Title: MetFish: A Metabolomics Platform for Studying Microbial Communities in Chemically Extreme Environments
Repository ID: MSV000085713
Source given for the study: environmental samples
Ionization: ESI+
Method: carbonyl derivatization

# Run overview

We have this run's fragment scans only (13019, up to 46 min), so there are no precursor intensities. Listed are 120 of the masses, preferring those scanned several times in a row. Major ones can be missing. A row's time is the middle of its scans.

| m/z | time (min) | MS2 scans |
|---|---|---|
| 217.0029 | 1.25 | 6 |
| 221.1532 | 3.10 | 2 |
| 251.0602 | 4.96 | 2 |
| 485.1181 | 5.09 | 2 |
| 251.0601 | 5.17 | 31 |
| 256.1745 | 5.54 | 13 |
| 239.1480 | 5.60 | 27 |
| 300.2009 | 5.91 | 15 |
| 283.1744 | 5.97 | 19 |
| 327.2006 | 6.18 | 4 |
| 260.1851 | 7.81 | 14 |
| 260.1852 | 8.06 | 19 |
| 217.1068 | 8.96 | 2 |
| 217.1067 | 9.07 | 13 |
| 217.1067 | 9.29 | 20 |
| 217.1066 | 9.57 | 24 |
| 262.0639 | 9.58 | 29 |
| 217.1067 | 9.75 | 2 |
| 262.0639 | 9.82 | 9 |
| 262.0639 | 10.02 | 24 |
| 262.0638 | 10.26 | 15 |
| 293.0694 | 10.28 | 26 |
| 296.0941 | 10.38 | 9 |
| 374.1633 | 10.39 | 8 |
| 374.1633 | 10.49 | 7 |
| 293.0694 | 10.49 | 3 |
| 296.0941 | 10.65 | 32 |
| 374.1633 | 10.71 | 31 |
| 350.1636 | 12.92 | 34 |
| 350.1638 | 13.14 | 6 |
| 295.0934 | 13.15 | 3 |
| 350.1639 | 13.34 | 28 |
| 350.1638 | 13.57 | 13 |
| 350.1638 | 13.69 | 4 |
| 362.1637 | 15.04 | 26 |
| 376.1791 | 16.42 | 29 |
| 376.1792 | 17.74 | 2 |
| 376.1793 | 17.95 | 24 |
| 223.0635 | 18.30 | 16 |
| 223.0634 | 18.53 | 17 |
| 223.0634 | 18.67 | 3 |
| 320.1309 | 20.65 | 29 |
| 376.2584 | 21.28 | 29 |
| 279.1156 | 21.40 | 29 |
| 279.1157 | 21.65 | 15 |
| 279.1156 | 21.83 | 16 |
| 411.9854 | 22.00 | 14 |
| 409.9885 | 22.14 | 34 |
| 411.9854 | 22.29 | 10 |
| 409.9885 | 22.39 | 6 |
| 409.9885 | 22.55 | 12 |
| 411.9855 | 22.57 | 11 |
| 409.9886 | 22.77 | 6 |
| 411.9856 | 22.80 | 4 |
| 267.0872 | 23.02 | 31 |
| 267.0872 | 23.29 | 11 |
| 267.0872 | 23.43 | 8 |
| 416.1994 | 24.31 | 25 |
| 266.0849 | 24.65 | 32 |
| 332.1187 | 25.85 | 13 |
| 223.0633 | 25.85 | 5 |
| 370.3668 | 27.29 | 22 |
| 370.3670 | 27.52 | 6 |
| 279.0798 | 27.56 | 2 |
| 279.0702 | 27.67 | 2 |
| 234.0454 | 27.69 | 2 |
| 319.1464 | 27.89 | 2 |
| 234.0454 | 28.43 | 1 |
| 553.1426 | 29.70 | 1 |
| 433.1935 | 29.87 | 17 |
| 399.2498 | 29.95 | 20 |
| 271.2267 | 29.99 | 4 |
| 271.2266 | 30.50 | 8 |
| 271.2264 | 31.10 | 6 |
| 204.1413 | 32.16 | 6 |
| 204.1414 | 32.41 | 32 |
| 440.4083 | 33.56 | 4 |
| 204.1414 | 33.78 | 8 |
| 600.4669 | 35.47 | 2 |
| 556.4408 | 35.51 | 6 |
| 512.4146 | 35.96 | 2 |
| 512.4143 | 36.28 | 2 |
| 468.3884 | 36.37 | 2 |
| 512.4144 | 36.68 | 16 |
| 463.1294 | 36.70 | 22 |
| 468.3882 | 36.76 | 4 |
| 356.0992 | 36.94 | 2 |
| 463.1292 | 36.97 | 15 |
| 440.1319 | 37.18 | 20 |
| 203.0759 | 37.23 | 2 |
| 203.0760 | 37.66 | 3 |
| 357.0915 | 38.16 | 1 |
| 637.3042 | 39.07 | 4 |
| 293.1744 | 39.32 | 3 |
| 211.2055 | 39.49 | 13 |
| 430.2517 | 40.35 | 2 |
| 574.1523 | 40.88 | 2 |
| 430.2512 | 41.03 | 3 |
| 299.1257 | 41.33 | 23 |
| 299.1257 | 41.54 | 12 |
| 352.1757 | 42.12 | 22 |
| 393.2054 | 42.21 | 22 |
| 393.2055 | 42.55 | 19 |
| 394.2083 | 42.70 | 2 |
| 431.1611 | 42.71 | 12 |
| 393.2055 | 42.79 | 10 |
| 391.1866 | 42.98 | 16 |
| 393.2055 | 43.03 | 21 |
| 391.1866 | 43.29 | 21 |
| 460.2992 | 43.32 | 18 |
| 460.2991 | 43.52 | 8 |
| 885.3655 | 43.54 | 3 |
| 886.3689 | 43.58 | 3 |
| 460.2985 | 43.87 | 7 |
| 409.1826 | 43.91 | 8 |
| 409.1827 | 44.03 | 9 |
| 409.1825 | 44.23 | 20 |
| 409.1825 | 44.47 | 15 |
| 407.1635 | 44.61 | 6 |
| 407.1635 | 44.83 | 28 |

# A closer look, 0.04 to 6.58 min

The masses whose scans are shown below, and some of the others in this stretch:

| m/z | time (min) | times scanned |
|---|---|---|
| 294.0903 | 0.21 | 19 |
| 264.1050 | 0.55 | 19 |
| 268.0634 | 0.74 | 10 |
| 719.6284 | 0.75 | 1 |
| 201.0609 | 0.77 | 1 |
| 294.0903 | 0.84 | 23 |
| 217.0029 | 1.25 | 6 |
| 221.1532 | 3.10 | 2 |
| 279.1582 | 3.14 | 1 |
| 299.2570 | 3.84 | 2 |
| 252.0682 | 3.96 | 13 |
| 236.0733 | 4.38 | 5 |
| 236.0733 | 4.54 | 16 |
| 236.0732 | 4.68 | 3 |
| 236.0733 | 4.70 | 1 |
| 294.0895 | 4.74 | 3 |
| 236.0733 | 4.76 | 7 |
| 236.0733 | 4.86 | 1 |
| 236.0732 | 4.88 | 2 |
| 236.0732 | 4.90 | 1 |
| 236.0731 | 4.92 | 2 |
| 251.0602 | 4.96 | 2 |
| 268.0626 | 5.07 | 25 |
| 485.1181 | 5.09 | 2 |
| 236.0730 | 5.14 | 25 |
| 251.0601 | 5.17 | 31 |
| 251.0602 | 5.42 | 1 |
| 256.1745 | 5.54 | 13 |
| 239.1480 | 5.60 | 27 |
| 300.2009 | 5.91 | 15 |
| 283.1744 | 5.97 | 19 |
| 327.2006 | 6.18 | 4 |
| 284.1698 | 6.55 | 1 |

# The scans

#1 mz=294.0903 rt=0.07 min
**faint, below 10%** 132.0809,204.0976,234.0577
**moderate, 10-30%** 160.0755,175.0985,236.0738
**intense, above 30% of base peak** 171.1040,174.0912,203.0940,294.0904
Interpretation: Likely formula C13H15N3O3S ([M+H]+, ion C13H16N3O3S+). Estimated probability 0.97.
Chance of each structure for C13H15N3O3S [M+H]+: 13% CN(C)c1cccc2c(S(=O)(=O)NNC=O)cccc12 (in silico); 87% not listed
Peak formulas, by exact mass: 132.0809 = C9H10N+ (loss of C4H6N2O3S); 160.0755 = C10H10NO+ (loss of C3H6N2O2S); 174.0912 = C11H12NO+ (loss of C2H4N2O2S); 203.0940 = C12H13NO2+•; 236.0738 = C12H14NO2S+ (loss of CH2N2O); 294.0904 = C13H16N3O3S+ precursor

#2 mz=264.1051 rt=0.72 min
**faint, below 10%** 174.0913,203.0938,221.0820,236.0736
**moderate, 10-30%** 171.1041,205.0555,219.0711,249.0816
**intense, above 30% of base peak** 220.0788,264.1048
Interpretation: Likely formula C14H17NO2S ([M+H]+, ion C14H18NO2S+). Estimated probability 0.96.
Peak formulas, by exact mass: 205.0555 = C11H11NOS+•; 219.0711 = C12H13NOS+•; 220.0788 = C12H14NOS+ (loss of C2H4O); 249.0816 = C13H15NO2S+•; 264.1048 = C14H18NO2S+ precursor

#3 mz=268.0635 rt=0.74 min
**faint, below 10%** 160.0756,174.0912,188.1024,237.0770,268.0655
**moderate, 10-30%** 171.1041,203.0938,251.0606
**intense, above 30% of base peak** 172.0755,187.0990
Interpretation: Likely formula C12H13NO4S ([M+H]+, ion C12H14NO4S+). Estimated probability 0.93. Class: Naphthalenes.
Peak formulas, by exact mass: 160.0756 = C10H10NO+ (loss of C2H4O3S); 172.0755 = C11H10NO+ (loss of CH4O3S); 174.0912 = C11H12NO+ (loss of CH2O3S); 187.0990 = C12H13NO+•; 268.0655 = C12H14NO4S+ precursor

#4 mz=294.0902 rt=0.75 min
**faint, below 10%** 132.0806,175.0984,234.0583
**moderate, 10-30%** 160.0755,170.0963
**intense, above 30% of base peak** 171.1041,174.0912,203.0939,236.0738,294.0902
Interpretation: Likely formula C13H15N3O3S ([M+H]+, ion C13H16N3O3S+). Estimated probability 0.98.
Chance of each structure for C13H15N3O3S [M+H]+: 13% CN(C)c1cccc2c(S(=O)(=O)NNC=O)cccc12 (in silico); 87% not listed
Peak formulas, by exact mass: 132.0806 = C9H10N+ (loss of C4H6N2O3S); 160.0755 = C10H10NO+ (loss of C3H6N2O2S); 170.0963 = C12H12N+ (loss of CH4N2O3S); 174.0912 = C11H12NO+ (loss of C2H4N2O2S); 203.0939 = C12H13NO2+•; 234.0583 = C12H12NO2S+ (loss of CH4N2O); 236.0738 = C12H14NO2S+ (loss of CH2N2O); 294.0902 = C13H16N3O3S+ precursor

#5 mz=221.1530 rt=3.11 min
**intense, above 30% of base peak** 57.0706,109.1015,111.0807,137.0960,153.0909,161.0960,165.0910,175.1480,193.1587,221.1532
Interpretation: The ion is C14H21O2+. Estimated probability 1.00.
Peak formulas, by exact mass: 57.0706 = C4H9+ (loss of C10H12O2); 109.1015 = C8H13+ (loss of C6H8O2); 111.0807 = C7H11O+ (loss of C7H10O); 137.0960 = C9H13O+ (loss of C5H8O); 153.0909 = C9H13O2+ (loss of C5H8); 161.0960 = C11H13O+ (loss of C3H8O); 165.0910 = C10H13O2+ (loss of C4H8); 175.1480 = C13H19+ (loss of CH2O2); 193.1587 = C13H21O+ (loss of CO); 221.1532 = C14H21O2+ precursor

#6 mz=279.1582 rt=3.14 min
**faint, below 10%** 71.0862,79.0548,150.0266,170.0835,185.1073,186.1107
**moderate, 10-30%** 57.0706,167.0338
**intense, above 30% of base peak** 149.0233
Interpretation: Likely formula C16H22O4 ([M+H]+, ion C16H23O4+). Estimated probability 0.99.
Chance of each structure for C16H22O4 [M+H]+: 25% Dibutyl phthalate, CCCCOC(=O)c1ccccc1C(=O)OCCCC; 19% Diisobutyl phthalate, CC(C)COC(=O)c1ccccc1C(=O)OCC(C)C; 6% MEHP, CCCCC(CC)COC(=O)c1ccccc1C(=O)O; 50% not listed
Peak formulas, by exact mass: 57.0706 = C4H9+; 71.0862 = C5H11+; 79.0548 = C6H7+; 149.0233 = C8H5O3+ (loss of C8H18O); 167.0338 = C8H7O4+ (loss of C8H16)

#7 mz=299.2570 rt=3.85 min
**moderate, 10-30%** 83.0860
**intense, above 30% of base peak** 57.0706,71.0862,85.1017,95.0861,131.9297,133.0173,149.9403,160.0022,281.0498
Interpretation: The ion is C18H35O3+. Estimated probability 0.99.
Peak formulas, by exact mass: 57.0706 = C4H9+; 71.0862 = C5H11+; 83.0860 = C6H11+; 85.1017 = C6H13+; 95.0861 = C7H11+

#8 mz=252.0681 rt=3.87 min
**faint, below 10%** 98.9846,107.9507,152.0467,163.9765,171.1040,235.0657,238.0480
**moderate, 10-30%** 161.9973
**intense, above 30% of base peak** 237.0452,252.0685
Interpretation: Likely formula C12H13NO3S ([M+H]+, ion C12H14NO3S+). Estimated probability 0.99.
Chance of each structure for C12H13NO3S [M+H]+: 50% Dansyl acid, CN(C)c1cccc2c(S(=O)(=O)O)cccc12; 4% 5-(dimethylamino)-2-naphthalenesulfonic acid, CN(C)c1cccc2cc(S(=O)(=O)O)ccc12; 46% not listed
Peak formulas, by exact mass: 237.0452 = C11H11NO3S+•; 252.0685 = C12H14NO3S+ precursor

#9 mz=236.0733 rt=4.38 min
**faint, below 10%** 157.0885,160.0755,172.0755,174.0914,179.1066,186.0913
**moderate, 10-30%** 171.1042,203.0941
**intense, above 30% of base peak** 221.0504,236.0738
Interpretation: The ion is C12H14NO2S+. Possibly formed in the source. Estimated probability 1.00.
Peak formulas, by exact mass: 157.0885 = C11H11N+•; 160.0755 = C10H10NO+ (loss of C2H4OS); 172.0755 = C11H10NO+ (loss of CH4OS); 174.0914 = C11H12NO+ (loss of CH2OS); 186.0913 = C12H12NO+ (loss of H2OS); 203.0941 = C12H13NO2+•; 221.0504 = C11H11NO2S+•; 236.0738 = C12H14NO2S+ precursor

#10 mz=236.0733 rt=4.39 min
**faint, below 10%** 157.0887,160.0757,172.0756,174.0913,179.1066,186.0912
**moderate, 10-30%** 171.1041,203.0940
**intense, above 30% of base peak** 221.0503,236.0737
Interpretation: The ion is C12H14NO2S+. Possibly formed in the source. Estimated probability 1.00.
Peak formulas, by exact mass: 160.0757 = C10H10NO+ (loss of C2H4OS); 172.0756 = C11H10NO+ (loss of CH4OS); 174.0913 = C11H12NO+ (loss of CH2OS); 186.0912 = C12H12NO+ (loss of H2OS); 203.0940 = C12H13NO2+•; 221.0503 = C11H11NO2S+•; 236.0737 = C12H14NO2S+ precursor

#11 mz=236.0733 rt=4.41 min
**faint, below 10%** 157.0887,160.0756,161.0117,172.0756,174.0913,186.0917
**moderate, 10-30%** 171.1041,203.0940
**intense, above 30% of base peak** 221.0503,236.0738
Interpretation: The ion is C12H14NO2S+. Possibly formed in the source. Estimated probability 1.00.
Peak formulas, by exact mass: 160.0756 = C10H10NO+ (loss of C2H4OS); 172.0756 = C11H10NO+ (loss of CH4OS); 174.0913 = C11H12NO+ (loss of CH2OS); 186.0917 = C12H12NO+ (loss of H2OS); 203.0940 = C12H13NO2+•; 221.0503 = C11H11NO2S+•; 236.0738 = C12H14NO2S+ precursor

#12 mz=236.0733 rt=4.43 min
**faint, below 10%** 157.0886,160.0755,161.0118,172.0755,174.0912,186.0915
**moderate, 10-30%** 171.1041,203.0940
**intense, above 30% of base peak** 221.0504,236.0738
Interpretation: The ion is C12H14NO2S+. Estimated probability 1.00. Class: Naphthalenes. Possibly formed in the source.
Peak formulas, by exact mass: 160.0755 = C10H10NO+ (loss of C2H4OS); 172.0755 = C11H10NO+ (loss of CH4OS); 174.0912 = C11H12NO+ (loss of CH2OS); 186.0915 = C12H12NO+ (loss of H2OS); 203.0940 = C12H13NO2+•; 221.0504 = C11H11NO2S+•; 236.0738 = C12H14NO2S+ precursor

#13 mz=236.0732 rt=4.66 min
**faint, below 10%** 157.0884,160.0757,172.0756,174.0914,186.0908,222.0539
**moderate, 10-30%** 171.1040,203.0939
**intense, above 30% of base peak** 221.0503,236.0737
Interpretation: The ion is C12H14NO2S+. Possibly formed in the source. Estimated probability 1.00.
Peak formulas, by exact mass: 160.0757 = C10H10NO+ (loss of C2H4OS); 172.0756 = C11H10NO+ (loss of CH4OS); 174.0914 = C11H12NO+ (loss of CH2OS); 203.0939 = C12H13NO2+•; 221.0503 = C11H11NO2S+•; 236.0737 = C12H14NO2S+ precursor

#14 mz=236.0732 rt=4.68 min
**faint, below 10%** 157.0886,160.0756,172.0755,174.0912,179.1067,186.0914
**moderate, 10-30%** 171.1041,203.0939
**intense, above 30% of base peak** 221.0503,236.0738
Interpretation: The ion is C12H14NO2S+. Possibly formed in the source. Estimated probability 1.00.
Peak formulas, by exact mass: 160.0756 = C10H10NO+ (loss of C2H4OS); 172.0755 = C11H10NO+ (loss of CH4OS); 174.0912 = C11H12NO+ (loss of CH2OS); 186.0914 = C12H12NO+ (loss of H2OS); 203.0939 = C12H13NO2+•; 221.0503 = C11H11NO2S+•; 236.0738 = C12H14NO2S+ precursor

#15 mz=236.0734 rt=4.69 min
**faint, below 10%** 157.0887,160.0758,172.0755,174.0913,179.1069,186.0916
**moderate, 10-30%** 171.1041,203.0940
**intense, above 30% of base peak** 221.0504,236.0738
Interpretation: The ion is C12H14NO2S+. Possibly formed in the source. Estimated probability 1.00.
Peak formulas, by exact mass: 160.0758 = C10H10NO+ (loss of C2H4OS); 172.0755 = C11H10NO+ (loss of CH4OS); 174.0913 = C11H12NO+ (loss of CH2OS); 186.0916 = C12H12NO+ (loss of H2OS); 203.0940 = C12H13NO2+•; 221.0504 = C11H11NO2S+•; 236.0738 = C12H14NO2S+ precursor

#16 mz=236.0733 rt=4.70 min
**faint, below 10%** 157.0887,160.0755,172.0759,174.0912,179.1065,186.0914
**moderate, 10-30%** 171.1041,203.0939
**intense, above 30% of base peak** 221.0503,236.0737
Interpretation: The ion is C12H14NO2S+. Possibly formed in the source. Estimated probability 1.00.
Peak formulas, by exact mass: 157.0887 = C11H11N+•; 160.0755 = C10H10NO+ (loss of C2H4OS); 172.0759 = C11H10NO+ (loss of CH4OS); 174.0912 = C11H12NO+ (loss of CH2OS); 186.0914 = C12H12NO+ (loss of H2OS); 203.0939 = C12H13NO2+•; 221.0503 = C11H11NO2S+•; 236.0737 = C12H14NO2S+ precursor

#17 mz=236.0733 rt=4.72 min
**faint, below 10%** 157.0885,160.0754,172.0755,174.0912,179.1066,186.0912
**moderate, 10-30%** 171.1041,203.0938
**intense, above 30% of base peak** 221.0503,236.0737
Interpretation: The ion is C12H14NO2S+. Possibly formed in the source. Estimated probability 1.00.
Peak formulas, by exact mass: 160.0754 = C10H10NO+ (loss of C2H4OS); 172.0755 = C11H10NO+ (loss of CH4OS); 174.0912 = C11H12NO+ (loss of CH2OS); 186.0912 = C12H12NO+ (loss of H2OS); 221.0503 = C11H11NO2S+•; 236.0737 = C12H14NO2S+ precursor

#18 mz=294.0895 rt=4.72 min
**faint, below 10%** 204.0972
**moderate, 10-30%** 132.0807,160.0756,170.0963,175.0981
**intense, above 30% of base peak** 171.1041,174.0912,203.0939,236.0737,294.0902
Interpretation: Likely formula C13H15N3O3S ([M+H]+, ion C13H16N3O3S+). Estimated probability 0.97.
Chance of each structure for C13H15N3O3S [M+H]+: 13% CN(C)c1cccc2c(S(=O)(=O)NNC=O)cccc12 (in silico); 87% not listed
Peak formulas, by exact mass: 132.0807 = C9H10N+ (loss of C4H6N2O3S); 160.0756 = C10H10NO+ (loss of C3H6N2O2S); 170.0963 = C12H12N+ (loss of CH4N2O3S); 174.0912 = C11H12NO+ (loss of C2H4N2O2S); 203.0939 = C12H13NO2+•; 236.0737 = C12H14NO2S+ (loss of CH2N2O); 294.0902 = C13H16N3O3S+ precursor

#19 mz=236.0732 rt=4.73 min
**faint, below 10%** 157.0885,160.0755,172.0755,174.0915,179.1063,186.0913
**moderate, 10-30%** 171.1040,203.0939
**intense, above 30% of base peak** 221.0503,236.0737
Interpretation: The ion is C12H14NO2S+. Possibly formed in the source. Estimated probability 1.00.
Peak formulas, by exact mass: 160.0755 = C10H10NO+ (loss of C2H4OS); 172.0755 = C11H10NO+ (loss of CH4OS); 174.0915 = C11H12NO+ (loss of CH2OS); 186.0913 = C12H12NO+ (loss of H2OS); 203.0939 = C12H13NO2+•; 221.0503 = C11H11NO2S+•; 236.0737 = C12H14NO2S+ precursor

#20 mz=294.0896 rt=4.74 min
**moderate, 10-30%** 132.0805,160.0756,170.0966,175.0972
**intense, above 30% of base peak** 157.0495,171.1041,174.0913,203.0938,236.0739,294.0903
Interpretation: Likely formula C13H15N3O3S ([M+H]+, ion C13H16N3O3S+). Estimated probability 0.96.
Chance of each structure for C13H15N3O3S [M+H]+: 13% CN(C)c1cccc2c(S(=O)(=O)NNC=O)cccc12 (in silico); 87% not listed
Peak formulas, by exact mass: 132.0805 = C9H10N+ (loss of C4H6N2O3S); 157.0495 = C5H7N3O3+•; 160.0756 = C10H10NO+ (loss of C3H6N2O2S); 170.0966 = C12H12N+ (loss of CH4N2O3S); 174.0913 = C11H12NO+ (loss of C2H4N2O2S); 236.0739 = C12H14NO2S+ (loss of CH2N2O); 294.0903 = C13H16N3O3S+ precursor

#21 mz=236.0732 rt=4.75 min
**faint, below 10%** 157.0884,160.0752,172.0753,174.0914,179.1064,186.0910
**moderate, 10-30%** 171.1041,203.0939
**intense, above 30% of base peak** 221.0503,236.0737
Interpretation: The ion is C12H14NO2S+. Possibly formed in the source. Estimated probability 1.00.
Peak formulas, by exact mass: 172.0753 = C11H10NO+ (loss of CH4OS); 174.0914 = C11H12NO+ (loss of CH2OS); 203.0939 = C12H13NO2+•; 221.0503 = C11H11NO2S+•; 236.0737 = C12H14NO2S+ precursor

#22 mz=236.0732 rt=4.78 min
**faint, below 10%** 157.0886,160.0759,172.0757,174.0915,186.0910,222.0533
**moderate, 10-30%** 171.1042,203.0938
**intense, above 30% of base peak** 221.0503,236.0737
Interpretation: The ion is C12H14NO2S+. Possibly formed in the source. Estimated probability 1.00.
Peak formulas, by exact mass: 160.0759 = C10H10NO+ (loss of C2H4OS); 172.0757 = C11H10NO+ (loss of CH4OS); 174.0915 = C11H12NO+ (loss of CH2OS); 221.0503 = C11H11NO2S+•; 236.0737 = C12H14NO2S+ precursor

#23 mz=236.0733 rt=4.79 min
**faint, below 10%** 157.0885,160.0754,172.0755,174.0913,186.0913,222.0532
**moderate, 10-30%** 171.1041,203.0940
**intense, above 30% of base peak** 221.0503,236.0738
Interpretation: The ion is C12H14NO2S+. Estimated probability 1.00.
Peak formulas, by exact mass: 157.0885 = C11H11N+•; 160.0754 = C10H10NO+ (loss of C2H4OS); 172.0755 = C11H10NO+ (loss of CH4OS); 174.0913 = C11H12NO+ (loss of CH2OS); 186.0913 = C12H12NO+ (loss of H2OS); 203.0940 = C12H13NO2+•; 221.0503 = C11H11NO2S+•; 236.0738 = C12H14NO2S+ precursor

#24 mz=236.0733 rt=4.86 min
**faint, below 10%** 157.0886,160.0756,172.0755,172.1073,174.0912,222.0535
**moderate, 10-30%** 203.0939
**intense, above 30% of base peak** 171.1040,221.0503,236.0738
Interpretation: The ion is C12H14NO2S+. Possibly formed in the source. Estimated probability 1.00.
Peak formulas, by exact mass: 157.0886 = C11H11N+•; 160.0756 = C10H10NO+ (loss of C2H4OS); 172.0755 = C11H10NO+ (loss of CH4OS); 174.0912 = C11H12NO+ (loss of CH2OS); 203.0939 = C12H13NO2+•; 221.0503 = C11H11NO2S+•; 236.0738 = C12H14NO2S+ precursor

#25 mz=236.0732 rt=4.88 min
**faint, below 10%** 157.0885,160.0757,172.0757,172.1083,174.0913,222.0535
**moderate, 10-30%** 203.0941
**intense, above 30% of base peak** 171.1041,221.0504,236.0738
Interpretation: The ion is C12H14NO2S+. Possibly formed in the source. Estimated probability 1.00.
Peak formulas, by exact mass: 160.0757 = C10H10NO+ (loss of C2H4OS); 172.0757 = C11H10NO+ (loss of CH4OS); 174.0913 = C11H12NO+ (loss of CH2OS); 203.0941 = C12H13NO2+•; 221.0504 = C11H11NO2S+•; 236.0738 = C12H14NO2S+ precursor

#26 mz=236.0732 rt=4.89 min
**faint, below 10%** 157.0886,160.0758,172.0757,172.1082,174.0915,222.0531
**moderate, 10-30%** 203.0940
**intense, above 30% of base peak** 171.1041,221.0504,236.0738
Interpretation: The ion is C12H14NO2S+. Possibly formed in the source. Estimated probability 1.00.
Peak formulas, by exact mass: 157.0886 = C11H11N+•; 160.0758 = C10H10NO+ (loss of C2H4OS); 172.0757 = C11H10NO+ (loss of CH4OS); 174.0915 = C11H12NO+ (loss of CH2OS); 203.0940 = C12H13NO2+•; 221.0504 = C11H11NO2S+•; 236.0738 = C12H14NO2S+ precursor

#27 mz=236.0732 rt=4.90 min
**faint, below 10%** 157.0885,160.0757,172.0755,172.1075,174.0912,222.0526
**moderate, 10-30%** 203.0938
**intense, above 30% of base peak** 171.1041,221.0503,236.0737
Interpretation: The ion is C12H14NO2S+. Possibly formed in the source. Estimated probability 1.00.
Peak formulas, by exact mass: 157.0885 = C11H11N+•; 160.0757 = C10H10NO+ (loss of C2H4OS); 172.0755 = C11H10NO+ (loss of CH4OS); 174.0912 = C11H12NO+ (loss of CH2OS); 221.0503 = C11H11NO2S+•; 236.0737 = C12H14NO2S+ precursor

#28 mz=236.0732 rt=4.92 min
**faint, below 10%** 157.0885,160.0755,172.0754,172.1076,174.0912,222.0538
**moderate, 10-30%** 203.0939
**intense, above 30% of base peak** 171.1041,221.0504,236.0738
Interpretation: The ion is C12H14NO2S+. Possibly formed in the source. Estimated probability 1.00.
Peak formulas, by exact mass: 157.0885 = C11H11N+•; 160.0755 = C10H10NO+ (loss of C2H4OS); 172.0754 = C11H10NO+ (loss of CH4OS); 174.0912 = C11H12NO+ (loss of CH2OS); 203.0939 = C12H13NO2+•; 221.0504 = C11H11NO2S+•; 236.0738 = C12H14NO2S+ precursor

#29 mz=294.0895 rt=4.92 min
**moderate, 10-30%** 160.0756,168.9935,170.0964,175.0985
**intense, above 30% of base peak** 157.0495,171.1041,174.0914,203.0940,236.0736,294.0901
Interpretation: Likely formula C13H15N3O3S ([M+H]+, ion C13H16N3O3S+). Estimated probability 0.95.
Chance of each structure for C13H15N3O3S [M+H]+: 13% CN(C)c1cccc2c(S(=O)(=O)NNC=O)cccc12 (in silico); 87% not listed
Peak formulas, by exact mass: 157.0495 = C5H7N3O3+•; 160.0756 = C10H10NO+ (loss of C3H6N2O2S); 170.0964 = C12H12N+ (loss of CH4N2O3S); 174.0914 = C11H12NO+ (loss of C2H4N2O2S); 203.0940 = C12H13NO2+•; 294.0901 = C13H16N3O3S+ precursor

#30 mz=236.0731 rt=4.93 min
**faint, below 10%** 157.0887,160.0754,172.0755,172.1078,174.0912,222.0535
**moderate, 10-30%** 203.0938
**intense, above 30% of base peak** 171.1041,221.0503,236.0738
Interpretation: The ion is C12H14NO2S+. Possibly formed in the source. Estimated probability 1.00.
Peak formulas, by exact mass: 157.0887 = C11H11N+•; 160.0754 = C10H10NO+ (loss of C2H4OS); 172.0755 = C11H10NO+ (loss of CH4OS); 174.0912 = C11H12NO+ (loss of CH2OS); 221.0503 = C11H11NO2S+•; 236.0738 = C12H14NO2S+ precursor

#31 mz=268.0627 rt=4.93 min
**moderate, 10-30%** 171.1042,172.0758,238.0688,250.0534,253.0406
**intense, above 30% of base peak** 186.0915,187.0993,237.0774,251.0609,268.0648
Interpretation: Likely formula C12H13NO4S ([M+H]+, ion C12H14NO4S+). Estimated probability 0.80.
Chance of each structure for C12H13NO4S [M+H]+: 34% 5-(dimethylamino)-1-hydroxynaphthalene-2-sulfonic acid, CN(C)c1cccc2c(O)c(S(=O)(=O)O)ccc12; 3% 6-(dimethylamino)-4-hydroxynaphthalene-2-sulfonic acid, CN(C)c1ccc2cc(S(=O)(=O)O)cc(O)c2c1; 63% not listed
Peak formulas, by exact mass: 172.0758 = C11H10NO+ (loss of CH4O3S); 186.0915 = C12H12NO+ (loss of H2O3S); 187.0993 = C12H13NO+•; 250.0534 = C12H12NO3S+ (loss of H2O); 251.0609 = C12H13NO3S+•; 253.0406 = C11H11NO4S+•; 268.0648 = C12H14NO4S+ precursor

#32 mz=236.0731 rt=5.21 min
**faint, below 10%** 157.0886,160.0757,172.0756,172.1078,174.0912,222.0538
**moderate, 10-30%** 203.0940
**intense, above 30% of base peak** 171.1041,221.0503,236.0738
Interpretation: The ion is C12H14NO2S+. Estimated probability 1.00.
Peak formulas, by exact mass: 157.0886 = C11H11N+•; 160.0757 = C10H10NO+ (loss of C2H4OS); 172.0756 = C11H10NO+ (loss of CH4OS); 174.0912 = C11H12NO+ (loss of CH2OS); 203.0940 = C12H13NO2+•; 221.0503 = C11H11NO2S+•; 236.0738 = C12H14NO2S+ precursor

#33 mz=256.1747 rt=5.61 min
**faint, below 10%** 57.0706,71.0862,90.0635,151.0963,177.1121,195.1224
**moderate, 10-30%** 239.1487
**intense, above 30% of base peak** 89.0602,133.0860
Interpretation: pentaethylene glycol, OCCOCCOCCOCCOCCO; C10H22O6, [M+NH4]+. No standard was run. Estimated probability 0.90.
Chance of each structure for C10H22O6 [M+NH4]+: 90% pentaethylene glycol, OCCOCCOCCOCCOCCO; 10% not listed
Peak formulas, by exact mass: 57.0706 = C4H9+; 89.0602 = C4H9O2+; 133.0860 = C6H13O3+; 177.1121 = C8H17O4+; 239.1487 = C10H23O6+ (loss of NH3)

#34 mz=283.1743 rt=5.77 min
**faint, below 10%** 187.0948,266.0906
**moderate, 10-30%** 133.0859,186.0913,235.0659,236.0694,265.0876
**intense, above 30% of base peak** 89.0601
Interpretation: [M+H]+ of C12H26O7, probably Hexaethylene glycol, OCCOCCOCCOCCOCCOCCO. Estimated probability 0.73.
Chance of each structure for C12H26O7 [M+H]+: 73% Hexaethylene glycol, OCCOCCOCCOCCOCCOCCO; 27% not listed
Peak formulas, by exact mass: 89.0601 = C4H9O2+ (loss of C8H18O5); 133.0859 = C6H13O3+ (loss of C6H14O4)

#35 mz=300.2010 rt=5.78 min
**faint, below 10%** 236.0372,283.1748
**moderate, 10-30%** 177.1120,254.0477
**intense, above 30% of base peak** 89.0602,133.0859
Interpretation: Comes out with scan 34, and the two masses fit one molecule, C12H26O7, as [M+H]+ there and [M+NH4]+ here. Hexaethylene glycol, OCCOCCOCCOCCOCCOCCO; C12H26O7, [M+NH4]+. No standard was run. Estimated probability 0.92.
Chance of each structure for C12H26O7 [M+NH4]+: 92% Hexaethylene glycol, OCCOCCOCCOCCOCCOCCO; 8% not listed
Peak formulas, by exact mass: 89.0602 = C4H9O2+; 133.0859 = C6H13O3+

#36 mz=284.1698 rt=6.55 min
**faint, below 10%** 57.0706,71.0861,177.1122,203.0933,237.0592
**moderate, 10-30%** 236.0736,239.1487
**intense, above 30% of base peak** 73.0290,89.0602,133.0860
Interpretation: Likely formula C11H22O7 ([M+NH4]+, ion C11H26NO7+). Estimated probability 0.91.
Chance of each structure for C11H22O7 [M+NH4]+: 21% O=COCCOCCOCCOCCOCCO (in silico); 79% not listed
Peak formulas, by exact mass: 57.0706 = C4H9+; 71.0861 = C5H11+; 73.0290 = C3H5O2+; 89.0602 = C4H9O2+ (loss of C7H17NO5); 133.0860 = C6H13O3+ (loss of C5H13NO4); 177.1122 = C8H17O4+ (loss of C3H9NO3); 239.1487 = C10H23O6+ (loss of CH3NO)

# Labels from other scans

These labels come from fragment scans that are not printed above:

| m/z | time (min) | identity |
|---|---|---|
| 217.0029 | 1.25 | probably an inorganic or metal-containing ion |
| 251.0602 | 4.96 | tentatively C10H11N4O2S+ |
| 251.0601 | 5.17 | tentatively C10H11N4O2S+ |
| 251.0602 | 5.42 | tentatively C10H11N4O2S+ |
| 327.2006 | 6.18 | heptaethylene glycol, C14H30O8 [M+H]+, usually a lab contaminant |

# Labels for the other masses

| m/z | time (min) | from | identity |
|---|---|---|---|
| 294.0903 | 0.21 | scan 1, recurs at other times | probably C13H15N3O3S [M+H]+ (perhaps background, or a peak's tail) |
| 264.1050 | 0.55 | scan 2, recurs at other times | probably C14H17NO2S [M+H]+ (perhaps background, or a peak's tail) |
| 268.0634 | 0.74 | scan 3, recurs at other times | probably C12H13NO4S [M+H]+ (perhaps background, or a peak's tail) |
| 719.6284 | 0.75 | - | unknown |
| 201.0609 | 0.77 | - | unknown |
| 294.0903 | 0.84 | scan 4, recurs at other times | probably C13H15N3O3S [M+H]+ (perhaps background, or a peak's tail) |
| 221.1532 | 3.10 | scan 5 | C14H21O2+ |
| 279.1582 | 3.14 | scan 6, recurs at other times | probably C16H22O4 [M+H]+ (perhaps background, or a peak's tail) |
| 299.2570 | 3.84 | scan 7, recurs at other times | C18H35O3+ (perhaps background, or a peak's tail) |
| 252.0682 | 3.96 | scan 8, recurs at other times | probably C12H13NO3S [M+H]+ (perhaps background, or a peak's tail) |
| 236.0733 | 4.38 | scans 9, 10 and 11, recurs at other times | C12H14NO2S+ (perhaps background, or a peak's tail) |
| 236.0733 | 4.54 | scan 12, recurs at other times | C12H14NO2S+ (perhaps background, or a peak's tail) |
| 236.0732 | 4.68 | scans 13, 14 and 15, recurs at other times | C12H14NO2S+ (perhaps background, or a peak's tail) |
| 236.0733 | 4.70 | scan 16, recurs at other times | C12H14NO2S+ (perhaps background, or a peak's tail) |
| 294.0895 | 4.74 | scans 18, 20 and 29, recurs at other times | probably C13H15N3O3S [M+H]+ (perhaps background, or a peak's tail) |
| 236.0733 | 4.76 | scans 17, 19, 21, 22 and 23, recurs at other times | C12H14NO2S+ (perhaps background, or a peak's tail) |
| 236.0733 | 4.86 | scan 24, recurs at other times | C12H14NO2S+ (perhaps background, or a peak's tail) |
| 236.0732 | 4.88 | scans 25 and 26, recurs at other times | C12H14NO2S+ (perhaps background, or a peak's tail) |
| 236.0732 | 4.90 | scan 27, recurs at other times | C12H14NO2S+ (perhaps background, or a peak's tail) |
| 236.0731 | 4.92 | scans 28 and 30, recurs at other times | C12H14NO2S+ (perhaps background, or a peak's tail) |
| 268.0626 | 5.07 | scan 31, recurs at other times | probably C12H13NO4S [M+H]+ (perhaps background, or a peak's tail) |
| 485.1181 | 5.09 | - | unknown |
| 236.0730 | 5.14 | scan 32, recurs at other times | C12H14NO2S+ (perhaps background, or a peak's tail) |
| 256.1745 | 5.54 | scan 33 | pentaethylene glycol, C10H22O6 [M+NH4]+, usually a lab contaminant |
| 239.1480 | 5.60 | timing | probably [M+H]+ of the molecule that gives 256.1745 (pentaethylene glycol), usually a lab contaminant |
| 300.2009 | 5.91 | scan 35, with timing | probably [M+NH4]+ of the molecule that gives 283.1744 (likely Hexaethylene glycol), usually a lab contaminant |
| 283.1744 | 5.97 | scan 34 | likely Hexaethylene glycol, C12H26O7 [M+H]+, usually a lab contaminant |
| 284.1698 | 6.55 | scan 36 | probably C11H22O7 [M+NH4]+ |

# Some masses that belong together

- At 5.54 min, 2 masses probably come from one molecule, pentaethylene glycol (C10H22O6), usually a lab contaminant: 256.1745 [M+NH4]+ and 239.1480 [M+H]+.
- At 5.97 min, 2 masses probably come from one molecule, likely Hexaethylene glycol (C12H26O7), usually a lab contaminant: 283.1744 [M+H]+ and 300.2009 [M+NH4]+.